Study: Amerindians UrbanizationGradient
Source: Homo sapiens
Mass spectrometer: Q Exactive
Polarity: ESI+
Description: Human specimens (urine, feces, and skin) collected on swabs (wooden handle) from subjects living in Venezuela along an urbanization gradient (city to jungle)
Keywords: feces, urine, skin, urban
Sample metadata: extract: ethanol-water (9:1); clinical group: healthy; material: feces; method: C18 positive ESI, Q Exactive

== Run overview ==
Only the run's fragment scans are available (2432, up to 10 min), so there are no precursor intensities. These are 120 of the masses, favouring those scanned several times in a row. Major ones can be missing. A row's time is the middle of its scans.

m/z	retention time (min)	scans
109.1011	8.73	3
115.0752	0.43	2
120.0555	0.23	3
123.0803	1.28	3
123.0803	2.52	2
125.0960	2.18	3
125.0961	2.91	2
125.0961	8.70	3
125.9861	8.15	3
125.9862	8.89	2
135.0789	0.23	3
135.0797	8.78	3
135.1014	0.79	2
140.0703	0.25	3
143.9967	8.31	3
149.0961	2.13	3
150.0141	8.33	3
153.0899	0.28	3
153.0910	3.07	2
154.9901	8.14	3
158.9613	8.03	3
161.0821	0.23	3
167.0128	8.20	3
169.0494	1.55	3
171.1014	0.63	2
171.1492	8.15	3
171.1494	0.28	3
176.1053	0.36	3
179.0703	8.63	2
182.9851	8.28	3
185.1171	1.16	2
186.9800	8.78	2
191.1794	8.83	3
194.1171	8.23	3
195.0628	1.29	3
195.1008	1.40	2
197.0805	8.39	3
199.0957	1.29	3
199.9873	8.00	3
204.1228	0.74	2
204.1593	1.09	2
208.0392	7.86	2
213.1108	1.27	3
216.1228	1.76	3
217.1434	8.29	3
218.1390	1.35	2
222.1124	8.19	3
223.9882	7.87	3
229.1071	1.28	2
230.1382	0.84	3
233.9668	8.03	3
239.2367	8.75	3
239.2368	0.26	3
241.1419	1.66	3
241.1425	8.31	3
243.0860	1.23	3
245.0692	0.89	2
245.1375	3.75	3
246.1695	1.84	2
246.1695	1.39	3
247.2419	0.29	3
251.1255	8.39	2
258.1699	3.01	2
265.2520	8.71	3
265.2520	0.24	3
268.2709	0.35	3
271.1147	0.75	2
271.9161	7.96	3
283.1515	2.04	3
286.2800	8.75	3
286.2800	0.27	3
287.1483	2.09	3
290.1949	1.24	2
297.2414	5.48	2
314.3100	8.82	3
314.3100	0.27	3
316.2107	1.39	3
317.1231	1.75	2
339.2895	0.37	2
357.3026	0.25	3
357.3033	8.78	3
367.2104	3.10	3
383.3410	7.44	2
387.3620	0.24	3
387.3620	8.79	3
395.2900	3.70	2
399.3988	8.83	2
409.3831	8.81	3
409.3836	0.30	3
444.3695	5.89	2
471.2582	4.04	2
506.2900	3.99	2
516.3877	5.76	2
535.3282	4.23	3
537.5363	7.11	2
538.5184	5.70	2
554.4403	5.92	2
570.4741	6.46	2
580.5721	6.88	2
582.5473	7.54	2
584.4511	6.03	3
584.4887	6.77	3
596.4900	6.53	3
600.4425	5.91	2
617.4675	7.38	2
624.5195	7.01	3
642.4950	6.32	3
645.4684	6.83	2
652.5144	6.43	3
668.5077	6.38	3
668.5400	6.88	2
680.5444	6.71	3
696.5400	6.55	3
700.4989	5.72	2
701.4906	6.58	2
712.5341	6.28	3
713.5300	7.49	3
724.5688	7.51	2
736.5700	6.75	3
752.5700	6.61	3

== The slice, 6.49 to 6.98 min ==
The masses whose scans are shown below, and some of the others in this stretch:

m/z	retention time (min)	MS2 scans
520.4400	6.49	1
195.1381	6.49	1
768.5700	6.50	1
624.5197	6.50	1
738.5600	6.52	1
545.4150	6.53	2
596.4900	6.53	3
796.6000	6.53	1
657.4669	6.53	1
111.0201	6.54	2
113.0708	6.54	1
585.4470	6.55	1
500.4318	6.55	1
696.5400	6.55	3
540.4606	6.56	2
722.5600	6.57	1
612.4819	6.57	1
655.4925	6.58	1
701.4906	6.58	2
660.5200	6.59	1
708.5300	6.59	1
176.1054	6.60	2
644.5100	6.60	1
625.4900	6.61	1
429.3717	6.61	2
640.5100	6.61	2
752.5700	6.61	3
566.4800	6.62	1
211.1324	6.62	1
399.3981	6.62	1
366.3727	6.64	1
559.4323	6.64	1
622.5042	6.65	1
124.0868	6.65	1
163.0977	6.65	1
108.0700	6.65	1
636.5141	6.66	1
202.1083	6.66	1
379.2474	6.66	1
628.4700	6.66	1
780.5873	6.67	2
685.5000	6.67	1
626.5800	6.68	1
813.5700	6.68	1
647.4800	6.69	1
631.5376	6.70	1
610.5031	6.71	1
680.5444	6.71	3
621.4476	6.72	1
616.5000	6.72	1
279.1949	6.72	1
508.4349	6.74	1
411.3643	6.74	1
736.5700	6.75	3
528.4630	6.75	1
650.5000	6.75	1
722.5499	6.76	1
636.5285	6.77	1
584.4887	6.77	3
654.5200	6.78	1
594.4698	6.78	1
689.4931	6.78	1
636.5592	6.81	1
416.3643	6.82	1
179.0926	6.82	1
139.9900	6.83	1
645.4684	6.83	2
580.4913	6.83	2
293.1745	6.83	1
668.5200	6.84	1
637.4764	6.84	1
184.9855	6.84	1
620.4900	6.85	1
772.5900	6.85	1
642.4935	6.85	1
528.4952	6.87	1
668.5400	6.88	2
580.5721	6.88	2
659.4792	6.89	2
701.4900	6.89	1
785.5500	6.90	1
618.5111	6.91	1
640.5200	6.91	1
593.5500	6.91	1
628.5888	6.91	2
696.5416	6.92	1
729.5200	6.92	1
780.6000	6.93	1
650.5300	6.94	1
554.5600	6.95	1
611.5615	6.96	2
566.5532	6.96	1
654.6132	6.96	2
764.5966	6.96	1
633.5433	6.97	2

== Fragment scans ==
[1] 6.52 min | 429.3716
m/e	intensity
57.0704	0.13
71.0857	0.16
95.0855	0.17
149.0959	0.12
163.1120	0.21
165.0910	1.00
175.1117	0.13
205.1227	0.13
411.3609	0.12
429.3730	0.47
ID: Ion formula C29H49O2+; adduct and structure open. Class: Prenol lipids.
Fragment ions:
- 57.0704: C4H9+
- 71.0857: C5H11+
- 95.0855: C7H11+
- 163.1120: C11H15O+
- 165.0910: C10H13O2+
- 175.1117: C12H15O+
- 205.1227: C13H17O2+
- 411.3609: C29H47O+ (loss of H2O)
- 429.3730: precursor

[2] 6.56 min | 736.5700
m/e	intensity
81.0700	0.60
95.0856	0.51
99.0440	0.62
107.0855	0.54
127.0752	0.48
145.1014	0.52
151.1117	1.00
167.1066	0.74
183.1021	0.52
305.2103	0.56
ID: Formula candidates: C43H78NO8+, score 0.56. Top candidate: [M+H]+ of C43H77NO8. Under C43H78NO8+: assigned product ions: 305.2103 C19H29O3+, 183.1021 C10H15O3+, 167.1066 C10H15O2+, 151.1117 C10H15O+, 145.1014 C11H13+, 127.0752 C7H11O2+, 107.0855 C8H11+, 99.0440 C5H7O2+, 95.0856 C7H11+, 81.0700 C6H9+.

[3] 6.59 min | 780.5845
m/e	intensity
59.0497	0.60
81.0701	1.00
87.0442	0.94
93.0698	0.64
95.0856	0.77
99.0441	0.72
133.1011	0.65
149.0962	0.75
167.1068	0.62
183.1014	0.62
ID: Low-mass fragments fit 95.0856 C7H11+, 93.0698 C7H9+, 87.0442 C4H7O2+, 81.0701 C6H9+, 59.0497 C3H7O+.

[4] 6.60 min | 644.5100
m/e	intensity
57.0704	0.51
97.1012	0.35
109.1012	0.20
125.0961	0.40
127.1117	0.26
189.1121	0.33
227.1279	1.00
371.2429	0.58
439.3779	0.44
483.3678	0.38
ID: C36H70NO8+; most likely C36H66O8 as [M+NH4]+. No structure assigned. Class: Glycerolipids.
Fragment ions:
- 57.0704: C4H9+
- 97.1012: C7H13+
- 109.1012: C8H13+
- 127.1117: C8H15O+
- 189.1121: C9H17O4+
- 227.1279: C12H19O4+
- 371.2429: C20H35O6+
- 439.3779: C27H51O4+
- 483.3678: C28H51O6+

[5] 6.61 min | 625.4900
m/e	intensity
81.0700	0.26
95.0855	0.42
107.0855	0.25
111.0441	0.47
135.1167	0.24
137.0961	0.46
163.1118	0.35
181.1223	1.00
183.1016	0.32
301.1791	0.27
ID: Low-mass fragments fit 107.0855 C8H11+, 95.0855 C7H11+, 81.0700 C6H9+.

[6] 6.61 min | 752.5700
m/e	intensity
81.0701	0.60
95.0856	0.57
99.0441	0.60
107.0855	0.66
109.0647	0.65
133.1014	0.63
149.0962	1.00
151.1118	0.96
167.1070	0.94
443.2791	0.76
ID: Low-mass fragments fit 107.0855 C8H11+, 95.0856 C7H11+, 81.0701 C6H9+.

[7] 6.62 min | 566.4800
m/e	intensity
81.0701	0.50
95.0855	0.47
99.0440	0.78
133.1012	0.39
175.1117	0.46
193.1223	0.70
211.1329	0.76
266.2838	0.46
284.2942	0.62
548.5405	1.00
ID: Low-mass fragments fit 95.0855 C7H11+, 81.0701 C6H9+.

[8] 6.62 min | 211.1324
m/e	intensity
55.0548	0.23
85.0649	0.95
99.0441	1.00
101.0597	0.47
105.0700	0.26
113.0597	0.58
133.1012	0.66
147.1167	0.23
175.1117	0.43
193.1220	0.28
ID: Ion formula C12H19O3+; adduct and structure open.
Fragment ions:
- 55.0548: C4H7+
- 85.0649: C5H9O+
- 99.0441: C5H7O2+
- 101.0597: C5H9O2+
- 105.0700: C8H9+
- 113.0597: C6H9O2+ (loss of C6H10O)
- 147.1167: C11H15+ (loss of CH2O2 + H2O)
- 175.1117: C12H15O+ (loss of 2 H2O)
- 193.1220: C12H17O2+ (loss of H2O)

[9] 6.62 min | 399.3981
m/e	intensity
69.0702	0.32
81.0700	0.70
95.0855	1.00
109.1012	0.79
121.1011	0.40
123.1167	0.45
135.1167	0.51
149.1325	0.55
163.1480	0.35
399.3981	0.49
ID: Ion formula C29H51+; adduct and structure open. Class: Steroids and steroid derivatives.
Fragment ions:
- 69.0702: C5H9+
- 81.0700: C6H9+
- 95.0855: C7H11+
- 109.1012: C8H13+
- 123.1167: C9H15+
- 149.1325: C11H17+
- 163.1480: C12H19+
- 399.3981: precursor

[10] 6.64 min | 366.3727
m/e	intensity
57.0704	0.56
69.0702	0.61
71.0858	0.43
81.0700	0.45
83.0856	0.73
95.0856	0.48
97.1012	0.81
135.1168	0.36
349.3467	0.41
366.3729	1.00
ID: C24H48NO+; most likely C24H47NO as [M+H]+. No structure assigned. Class: Fatty Acyls.
Fragment ions:
- 57.0704: C4H9+
- 69.0702: C5H9+
- 71.0858: C5H11+
- 81.0700: C6H9+
- 83.0856: C6H11+
- 95.0856: C7H11+
- 97.1012: C7H13+
- 349.3467: C24H45O+ (loss of NH3)
- 366.3729: precursor

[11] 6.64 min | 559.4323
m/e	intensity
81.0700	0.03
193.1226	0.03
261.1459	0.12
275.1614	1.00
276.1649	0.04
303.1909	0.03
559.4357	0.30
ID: Best ion formula, uncertain: C33H60NaO5+.
Fragment ions:
- 261.1459: C14H22NaO3+
- 275.1614: C15H24NaO3+
- 559.4357: precursor

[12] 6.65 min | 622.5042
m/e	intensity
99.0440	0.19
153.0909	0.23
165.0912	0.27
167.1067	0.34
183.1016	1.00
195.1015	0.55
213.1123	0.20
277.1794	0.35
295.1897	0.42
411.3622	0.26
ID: Formula candidates: C37H68NO6+, score 0.70. Top candidate: [M+NH4]+ of C37H64O6. Under C37H68NO6+: assigned product ions: 295.1897 C17H27O4+, 277.1794 C17H25O3+, 213.1123 C11H17O4+, 195.1015 C11H15O3+, 183.1016 C10H15O3+, 167.1067 C10H15O2+, 165.0912 C10H13O2+, 153.0909 C9H13O2+, 99.0440 C5H7O2+.

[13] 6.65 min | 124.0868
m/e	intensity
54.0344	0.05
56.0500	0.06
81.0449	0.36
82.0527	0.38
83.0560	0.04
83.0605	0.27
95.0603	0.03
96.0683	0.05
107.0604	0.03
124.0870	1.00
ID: Ion formula C6H10N3+; adduct and structure open.
Fragment ions:
- 54.0344: C3H4N+ (loss of C3H6N2)
- 56.0500: C3H6N+ (loss of C3H4N2)
- 81.0449: C4H5N2+ (loss of C2H5N)
- 83.0605: C4H7N2+ (loss of C2H3N)
- 95.0603: C5H7N2+ (loss of CH3N)
- 107.0604: C6H7N2+ (loss of NH3)
- 124.0870: precursor

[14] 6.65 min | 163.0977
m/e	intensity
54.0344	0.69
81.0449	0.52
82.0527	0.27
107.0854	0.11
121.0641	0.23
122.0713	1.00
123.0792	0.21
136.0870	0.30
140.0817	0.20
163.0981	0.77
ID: Ion formula C8H11N4+; adduct and structure open.
Fragment ions:
- 54.0344: C3H4N+
- 81.0449: C4H5N2+ (loss of C4H6N2)
- 121.0641: C6H7N3+•
- 122.0713: C6H8N3+ (loss of C2H3N)
- 136.0870: C7H10N3+ (loss of HCN)
- 163.0981: precursor

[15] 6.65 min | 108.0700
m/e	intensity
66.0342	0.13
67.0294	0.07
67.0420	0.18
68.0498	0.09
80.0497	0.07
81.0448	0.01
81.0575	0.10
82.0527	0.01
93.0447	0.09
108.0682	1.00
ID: Low-mass fragments fit 93.0447 C5H5N2+, 81.0448 C4H5N2+, 80.0497 C5H6N+, 68.0498 C4H6N+, 67.0294 C3H3N2+, 66.0342 C4H4N+.

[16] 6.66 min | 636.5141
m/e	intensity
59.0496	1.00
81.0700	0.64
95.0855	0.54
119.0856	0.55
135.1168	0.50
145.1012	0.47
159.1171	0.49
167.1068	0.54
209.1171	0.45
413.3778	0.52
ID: Low-mass fragments fit 159.1171 C12H15+, 145.1012 C11H13+, 119.0856 C9H11+, 95.0855 C7H11+, 81.0700 C6H9+, 59.0496 C3H7O+.

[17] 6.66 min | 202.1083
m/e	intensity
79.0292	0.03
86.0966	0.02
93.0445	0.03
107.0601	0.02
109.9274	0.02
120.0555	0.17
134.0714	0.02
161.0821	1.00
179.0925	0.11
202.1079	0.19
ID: Ion formula C10H12N5+; adduct and structure open.
Fragment ions:
- 120.0555: C6H6N3+ (loss of C4H6N2)
- 161.0821: C8H9N4+ (loss of C2H3N)
- 202.1079: precursor

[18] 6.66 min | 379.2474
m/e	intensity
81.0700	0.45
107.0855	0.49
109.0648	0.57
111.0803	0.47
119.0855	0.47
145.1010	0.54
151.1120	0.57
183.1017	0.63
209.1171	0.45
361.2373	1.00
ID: Formula only (level 4): ion C22H35O5+; adduct uncertain.
Fragment ions:
- 81.0700: C6H9+
- 107.0855: C8H11+
- 109.0648: C7H9O+
- 111.0803: C7H11O+
- 119.0855: C9H11+
- 145.1010: C11H13+
- 151.1120: C10H15O+
- 183.1017: C10H15O3+
- 209.1171: C12H17O3+
- 361.2373: C22H33O4+ (loss of H2O)

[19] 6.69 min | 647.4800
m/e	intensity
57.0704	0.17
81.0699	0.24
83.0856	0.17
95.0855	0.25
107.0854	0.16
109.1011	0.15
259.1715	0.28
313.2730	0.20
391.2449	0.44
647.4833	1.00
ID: Low-mass fragments fit 109.1011 C8H13+, 107.0854 C8H11+, 95.0855 C7H11+, 83.0856 C6H11+, 81.0699 C6H9+, 57.0704 C4H9+.

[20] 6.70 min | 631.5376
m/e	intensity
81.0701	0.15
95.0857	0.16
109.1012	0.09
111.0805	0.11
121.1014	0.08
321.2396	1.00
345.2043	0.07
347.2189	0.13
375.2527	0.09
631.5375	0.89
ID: Low-mass fragments fit 109.1012 C8H13+, 95.0857 C7H11+, 81.0701 C6H9+.

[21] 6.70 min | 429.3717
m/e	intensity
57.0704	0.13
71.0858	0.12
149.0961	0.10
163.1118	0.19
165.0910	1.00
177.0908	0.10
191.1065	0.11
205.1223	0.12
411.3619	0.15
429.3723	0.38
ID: Ion formula C29H49O2+; adduct and structure open. Class: Prenol lipids.
Fragment ions:
- 57.0704: C4H9+
- 71.0858: C5H11+
- 163.1118: C11H15O+
- 165.0910: C10H13O2+
- 177.0908: C11H13O2+
- 191.1065: C12H15O2+
- 205.1223: C13H17O2+
- 411.3619: C29H47O+ (loss of H2O)
- 429.3723: precursor

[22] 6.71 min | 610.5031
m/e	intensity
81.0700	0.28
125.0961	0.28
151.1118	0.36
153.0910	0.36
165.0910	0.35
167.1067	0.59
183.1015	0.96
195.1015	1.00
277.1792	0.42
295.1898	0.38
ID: Formula candidates: C36H68NO6+, score 0.66. Under C36H68NO6+: fragments: 295.1898 C17H27O4+, 277.1792 C17H25O3+, 195.1015 C11H15O3+, 183.1015 C10H15O3+, 167.1067 C10H15O2+, 165.0910 C10H13O2+, 153.0910 C9H13O2+, 151.1118 C10H15O+, 81.0700 C6H9+.

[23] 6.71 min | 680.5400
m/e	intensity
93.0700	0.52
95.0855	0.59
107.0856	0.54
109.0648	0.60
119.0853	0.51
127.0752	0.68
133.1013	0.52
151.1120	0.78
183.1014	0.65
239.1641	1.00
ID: Low-mass fragments fit 119.0853 C9H11+, 107.0856 C8H11+, 95.0855 C7H11+, 93.0700 C7H9+. Formula candidates: C35H74N3O9+, score 0.20.

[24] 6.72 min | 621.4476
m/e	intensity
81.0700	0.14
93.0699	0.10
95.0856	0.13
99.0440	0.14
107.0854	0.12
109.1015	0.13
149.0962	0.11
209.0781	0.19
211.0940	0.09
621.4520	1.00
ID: C38H62NaO5+; most likely C38H62O5 as [M+Na]+. No structure assigned. Another ion of the same compound would help confirm this.
Fragment ions:
- 81.0700: C6H9+
- 93.0699: C7H9+
- 95.0856: C7H11+
- 99.0440: C5H7O2+
- 107.0854: C8H11+
- 109.1015: C8H13+
- 209.0781: C9H14NaO4+
- 211.0940: C9H16NaO4+
- 621.4520: precursor

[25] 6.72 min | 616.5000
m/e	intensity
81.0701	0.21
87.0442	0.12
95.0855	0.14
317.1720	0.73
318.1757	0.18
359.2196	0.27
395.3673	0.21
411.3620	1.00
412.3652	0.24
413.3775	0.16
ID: Low-mass fragments fit 95.0855 C7H11+, 87.0442 C4H7O2+, 81.0701 C6H9+.

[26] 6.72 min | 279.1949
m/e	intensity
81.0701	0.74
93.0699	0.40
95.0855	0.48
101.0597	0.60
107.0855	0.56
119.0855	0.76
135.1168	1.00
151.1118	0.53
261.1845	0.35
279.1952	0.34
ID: Ion formula C17H27O3+; adduct and structure open.
Fragment ions:
- 81.0701: C6H9+
- 93.0699: C7H9+
- 95.0855: C7H11+
- 101.0597: C5H9O2+
- 107.0855: C8H11+
- 119.0855: C9H11+
- 151.1118: C10H15O+
- 261.1845: C17H25O2+ (loss of H2O)
- 279.1952: precursor

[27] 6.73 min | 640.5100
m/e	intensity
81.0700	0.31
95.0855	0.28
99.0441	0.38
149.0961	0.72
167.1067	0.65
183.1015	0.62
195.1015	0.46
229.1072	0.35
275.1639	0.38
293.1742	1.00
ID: Best ion formula, uncertain: C37H70NO7+. A better scan would help confirm this.
Fragment ions:
- 81.0700: C6H9+
- 95.0855: C7H11+
- 99.0441: C5H7O2+
- 167.1067: C10H15O2+
- 183.1015: C10H15O3+
- 195.1015: C11H15O3+
- 229.1072: C11H17O5+
- 275.1639: C17H23O3+
- 293.1742: C17H25O4+

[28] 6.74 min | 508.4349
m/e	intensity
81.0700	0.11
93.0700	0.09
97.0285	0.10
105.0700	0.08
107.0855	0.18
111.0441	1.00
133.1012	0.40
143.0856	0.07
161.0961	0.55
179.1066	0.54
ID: C31H58NO4+; most likely C31H54O4 as [M+NH4]+. No structure assigned.
Fragment ions:
- 81.0700: C6H9+
- 93.0700: C7H9+
- 97.0285: C5H5O2+
- 105.0700: C8H9+
- 107.0855: C8H11+
- 111.0441: C6H7O2+
- 143.0856: C11H11+
- 161.0961: C11H13O+
- 179.1066: C11H15O2+

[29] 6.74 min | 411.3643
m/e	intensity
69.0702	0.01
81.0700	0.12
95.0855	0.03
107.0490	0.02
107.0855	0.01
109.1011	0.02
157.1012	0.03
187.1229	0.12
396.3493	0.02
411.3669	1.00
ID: Low-mass fragments fit 157.1012 C12H13+, 109.1011 C8H13+, 107.0855 C8H11+, 95.0855 C7H11+, 81.0700 C6H9+, 69.0702 C5H9+.

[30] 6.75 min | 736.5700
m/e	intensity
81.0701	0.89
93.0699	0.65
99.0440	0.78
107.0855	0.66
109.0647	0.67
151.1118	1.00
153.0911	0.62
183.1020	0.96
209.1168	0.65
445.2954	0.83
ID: Formula candidates: C43H78NO8+, score 0.63. Top candidate: [M+H]+ of C43H77NO8. Under C43H78NO8+: fragment formulas: 209.1168 C12H17O3+, 183.1020 C10H15O3+, 153.0911 C9H13O2+, 151.1118 C10H15O+, 109.0647 C7H9O+, 107.0855 C8H11+, 99.0440 C5H7O2+, 93.0699 C7H9+, 81.0701 C6H9+.

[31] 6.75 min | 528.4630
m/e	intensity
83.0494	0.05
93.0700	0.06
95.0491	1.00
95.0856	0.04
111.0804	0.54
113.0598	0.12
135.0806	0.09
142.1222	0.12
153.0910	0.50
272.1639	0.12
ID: Formula candidates: C31H62NO5+, score 0.78. Under C31H62NO5+: fragments: 153.0910 C9H13O2+, 113.0598 C6H9O2+, 111.0804 C7H11O+, 95.0491 C6H7O+, 93.0700 C7H9+, 83.0494 C5H7O+.

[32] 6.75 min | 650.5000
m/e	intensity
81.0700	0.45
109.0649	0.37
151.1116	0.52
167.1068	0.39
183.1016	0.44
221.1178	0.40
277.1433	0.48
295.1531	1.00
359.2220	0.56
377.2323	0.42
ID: Formula candidates: C38H68NO7+, score 0.51. Top candidate: [M+H]+ of C38H67NO7. Under C38H68NO7+: fragments: 377.2323 C22H33O5+, 295.1531 C16H23O5+, 277.1433 C16H21O4+, 221.1178 C13H17O3+, 183.1016 C10H15O3+, 167.1068 C10H15O2+, 151.1116 C10H15O+, 109.0649 C7H9O+, 81.0700 C6H9+.

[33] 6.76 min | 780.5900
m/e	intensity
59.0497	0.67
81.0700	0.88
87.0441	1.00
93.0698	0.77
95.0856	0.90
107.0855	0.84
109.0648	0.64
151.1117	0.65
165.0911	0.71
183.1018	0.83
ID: Low-mass fragments fit 107.0855 C8H11+, 95.0856 C7H11+, 93.0698 C7H9+, 87.0441 C4H7O2+, 81.0700 C6H9+, 59.0497 C3H7O+.

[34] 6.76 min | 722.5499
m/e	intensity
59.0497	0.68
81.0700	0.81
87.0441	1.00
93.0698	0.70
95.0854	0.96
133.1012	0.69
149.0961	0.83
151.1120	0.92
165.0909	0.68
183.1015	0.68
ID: Formula candidates: C37H76N3O10+, score 0.59. Top candidate: [M+NH4]+ of C37H72N2O10. Under C37H76N3O10+: assigned ions: 183.1015 C10H15O3+, 165.0909 C10H13O2+, 151.1120 C10H15O+, 95.0854 C7H11+, 93.0698 C7H9+, 87.0441 C4H7O2+, 81.0700 C6H9+, 59.0497 C3H7O+.

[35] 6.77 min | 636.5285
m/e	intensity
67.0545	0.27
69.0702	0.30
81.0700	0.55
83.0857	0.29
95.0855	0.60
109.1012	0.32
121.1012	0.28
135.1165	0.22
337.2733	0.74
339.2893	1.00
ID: Low-mass fragments fit 109.1012 C8H13+, 95.0855 C7H11+, 83.0857 C6H11+, 81.0700 C6H9+, 69.0702 C5H9+, 67.0545 C5H7+.

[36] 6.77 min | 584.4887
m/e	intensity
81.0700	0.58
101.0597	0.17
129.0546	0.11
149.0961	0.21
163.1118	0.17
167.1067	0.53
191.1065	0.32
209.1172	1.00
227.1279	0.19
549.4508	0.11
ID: Mass differences fit H2O + NH3 to 549.4508. Formula candidates: C34H66NO6+, score 0.69. Top candidate: [M+NH4]+ of C34H62O6. Under C34H66NO6+: assigned product ions: 549.4508 C34H61O5+, 227.1279 C12H19O4+, 209.1172 C12H17O3+, 191.1065 C12H15O2+, 167.1067 C10H15O2+, 163.1118 C11H15O+, 129.0546 C6H9O3+, 101.0597 C5H9O2+, 81.0700 C6H9+.

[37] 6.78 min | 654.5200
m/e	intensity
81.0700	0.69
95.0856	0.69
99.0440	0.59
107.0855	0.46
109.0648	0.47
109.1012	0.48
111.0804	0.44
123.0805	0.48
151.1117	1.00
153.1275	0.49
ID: Low-mass fragments fit 109.1012 C8H13+, 107.0855 C8H11+, 95.0856 C7H11+, 81.0700 C6H9+.

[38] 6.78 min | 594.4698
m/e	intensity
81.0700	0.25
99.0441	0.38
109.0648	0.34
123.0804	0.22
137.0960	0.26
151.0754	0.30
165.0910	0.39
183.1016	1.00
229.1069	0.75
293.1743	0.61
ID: Low-mass fragments fit 81.0700 C6H9+. Formula candidates: C35H64NO6+, score 0.43.

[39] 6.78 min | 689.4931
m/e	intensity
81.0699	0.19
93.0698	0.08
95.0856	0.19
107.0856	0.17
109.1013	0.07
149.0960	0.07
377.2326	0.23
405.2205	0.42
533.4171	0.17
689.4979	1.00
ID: Low-mass fragments fit 109.1013 C8H13+, 107.0856 C8H11+, 95.0856 C7H11+, 93.0698 C7H9+, 81.0699 C6H9+.

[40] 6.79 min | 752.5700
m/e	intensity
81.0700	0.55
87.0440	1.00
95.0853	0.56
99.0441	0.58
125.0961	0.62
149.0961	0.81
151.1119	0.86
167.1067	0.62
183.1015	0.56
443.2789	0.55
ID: Low-mass fragments fit 95.0853 C7H11+, 87.0440 C4H7O2+, 81.0700 C6H9+. Formula candidates: C43H78NO9+, score 0.14.

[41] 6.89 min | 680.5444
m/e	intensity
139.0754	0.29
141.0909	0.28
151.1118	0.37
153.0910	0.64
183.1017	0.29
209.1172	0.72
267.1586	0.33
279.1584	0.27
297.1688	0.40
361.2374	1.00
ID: Formula candidates: C40H74NO7+, score 0.62. Top candidate: [M+H]+ of C40H73NO7. Under C40H74NO7+: assigned ions: 361.2374 C22H33O4+, 297.1688 C16H25O5+, 279.1584 C16H23O4+, 267.1586 C15H23O4+, 209.1172 C12H17O3+, 183.1017 C10H15O3+, 153.0910 C9H13O2+, 151.1118 C10H15O+, 141.0909 C8H13O2+, 139.0754 C8H11O2+.

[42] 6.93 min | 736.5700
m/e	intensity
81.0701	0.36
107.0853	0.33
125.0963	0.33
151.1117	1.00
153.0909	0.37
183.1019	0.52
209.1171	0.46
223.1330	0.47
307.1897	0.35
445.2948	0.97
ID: Low-mass fragments fit 107.0853 C8H11+, 81.0701 C6H9+.

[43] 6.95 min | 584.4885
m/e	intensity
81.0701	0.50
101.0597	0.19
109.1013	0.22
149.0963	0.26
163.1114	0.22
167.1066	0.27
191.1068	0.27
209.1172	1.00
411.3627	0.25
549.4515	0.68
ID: Mass differences fit H2O + NH3 to 549.4515. Formula candidates: C34H66NO6+, score 0.68. Top candidate: [M+NH4]+ of C34H62O6. Under C34H66NO6+: peaks explained: 549.4515 C34H61O5+, 209.1172 C12H17O3+, 191.1068 C12H15O2+, 167.1066 C10H15O2+, 163.1114 C11H15O+, 109.1013 C8H13+, 101.0597 C5H9O2+, 81.0701 C6H9+.

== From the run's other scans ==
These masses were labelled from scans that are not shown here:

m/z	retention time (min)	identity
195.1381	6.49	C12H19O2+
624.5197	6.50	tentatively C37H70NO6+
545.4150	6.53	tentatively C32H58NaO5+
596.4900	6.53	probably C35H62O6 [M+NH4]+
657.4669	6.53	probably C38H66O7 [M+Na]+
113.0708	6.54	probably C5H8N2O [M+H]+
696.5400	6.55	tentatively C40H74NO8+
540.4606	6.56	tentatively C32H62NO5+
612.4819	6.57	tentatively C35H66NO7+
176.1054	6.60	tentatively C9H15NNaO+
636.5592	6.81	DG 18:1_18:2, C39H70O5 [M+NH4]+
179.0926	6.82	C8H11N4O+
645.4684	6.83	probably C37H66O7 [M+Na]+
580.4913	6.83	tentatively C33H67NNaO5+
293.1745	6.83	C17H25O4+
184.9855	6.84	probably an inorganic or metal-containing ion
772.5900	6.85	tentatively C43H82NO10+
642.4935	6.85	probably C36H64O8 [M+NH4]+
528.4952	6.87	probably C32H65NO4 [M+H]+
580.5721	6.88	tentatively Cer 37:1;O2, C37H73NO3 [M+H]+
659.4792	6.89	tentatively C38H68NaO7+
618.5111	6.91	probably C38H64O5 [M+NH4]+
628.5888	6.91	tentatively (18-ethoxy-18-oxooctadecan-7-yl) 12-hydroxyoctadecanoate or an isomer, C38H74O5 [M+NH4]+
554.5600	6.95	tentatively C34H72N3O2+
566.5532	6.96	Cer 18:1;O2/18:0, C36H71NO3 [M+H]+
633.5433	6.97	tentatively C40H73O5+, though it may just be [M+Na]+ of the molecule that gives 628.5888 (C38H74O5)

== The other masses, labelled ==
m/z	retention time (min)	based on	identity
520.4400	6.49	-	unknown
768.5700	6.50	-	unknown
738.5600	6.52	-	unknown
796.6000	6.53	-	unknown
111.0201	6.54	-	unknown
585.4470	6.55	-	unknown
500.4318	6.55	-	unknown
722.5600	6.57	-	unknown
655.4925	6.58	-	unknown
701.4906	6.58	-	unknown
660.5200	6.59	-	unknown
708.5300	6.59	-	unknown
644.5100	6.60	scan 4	probably C36H66O8 [M+NH4]+
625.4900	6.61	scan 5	unknown
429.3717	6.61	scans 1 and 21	C29H49O2+
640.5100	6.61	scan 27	tentatively C37H70NO7+
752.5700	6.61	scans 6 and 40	unknown
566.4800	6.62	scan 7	unknown
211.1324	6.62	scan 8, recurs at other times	C12H19O3+ (perhaps background, or a peak's tail)
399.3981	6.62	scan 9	C29H51+
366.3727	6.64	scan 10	probably C24H47NO [M+H]+
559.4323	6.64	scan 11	tentatively C33H60NaO5+
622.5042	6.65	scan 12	unknown
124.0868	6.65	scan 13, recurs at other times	C6H10N3+ (perhaps background, or a peak's tail)
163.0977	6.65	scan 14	C8H11N4+
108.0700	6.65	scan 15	unknown
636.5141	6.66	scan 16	unknown
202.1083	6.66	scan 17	C10H12N5+
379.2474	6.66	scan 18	C22H35O5+
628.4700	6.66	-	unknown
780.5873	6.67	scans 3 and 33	unknown
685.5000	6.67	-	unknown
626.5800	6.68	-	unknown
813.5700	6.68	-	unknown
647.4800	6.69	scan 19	unknown
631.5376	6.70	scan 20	unknown
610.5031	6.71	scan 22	unknown
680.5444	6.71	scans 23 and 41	unknown
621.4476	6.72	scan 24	probably C38H62O5 [M+Na]+
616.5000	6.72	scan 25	unknown
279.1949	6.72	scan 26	C17H27O3+
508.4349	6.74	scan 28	probably C31H54O4 [M+NH4]+
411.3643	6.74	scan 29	unknown
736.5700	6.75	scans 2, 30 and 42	unknown
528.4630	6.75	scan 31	unknown
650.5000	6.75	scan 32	unknown
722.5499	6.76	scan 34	unknown
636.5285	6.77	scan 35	unknown
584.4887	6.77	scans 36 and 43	unknown
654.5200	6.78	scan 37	unknown
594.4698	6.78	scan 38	unknown
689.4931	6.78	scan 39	unknown
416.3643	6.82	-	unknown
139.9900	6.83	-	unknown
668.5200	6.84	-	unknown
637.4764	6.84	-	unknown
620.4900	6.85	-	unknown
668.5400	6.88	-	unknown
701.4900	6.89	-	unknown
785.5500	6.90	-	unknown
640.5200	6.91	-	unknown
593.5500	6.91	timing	probably [M+H-H2O]+ of the molecule that gives 628.5888 (C38H74O5)
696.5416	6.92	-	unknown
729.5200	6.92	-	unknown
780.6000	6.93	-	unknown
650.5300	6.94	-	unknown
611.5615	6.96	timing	probably [M+H]+ of the molecule that gives 628.5888 (C38H74O5)
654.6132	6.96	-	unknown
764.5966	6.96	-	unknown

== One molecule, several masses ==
- At 6.91 min, 3 masses probably come from one molecule, tentatively (18-ethoxy-18-oxooctadecan-7-yl) 12-hydroxyoctadecanoate or an isomer (C38H74O5): 628.5888 [M+NH4]+, 611.5615 [M+H]+ and 593.5500 [M+H-H2O]+.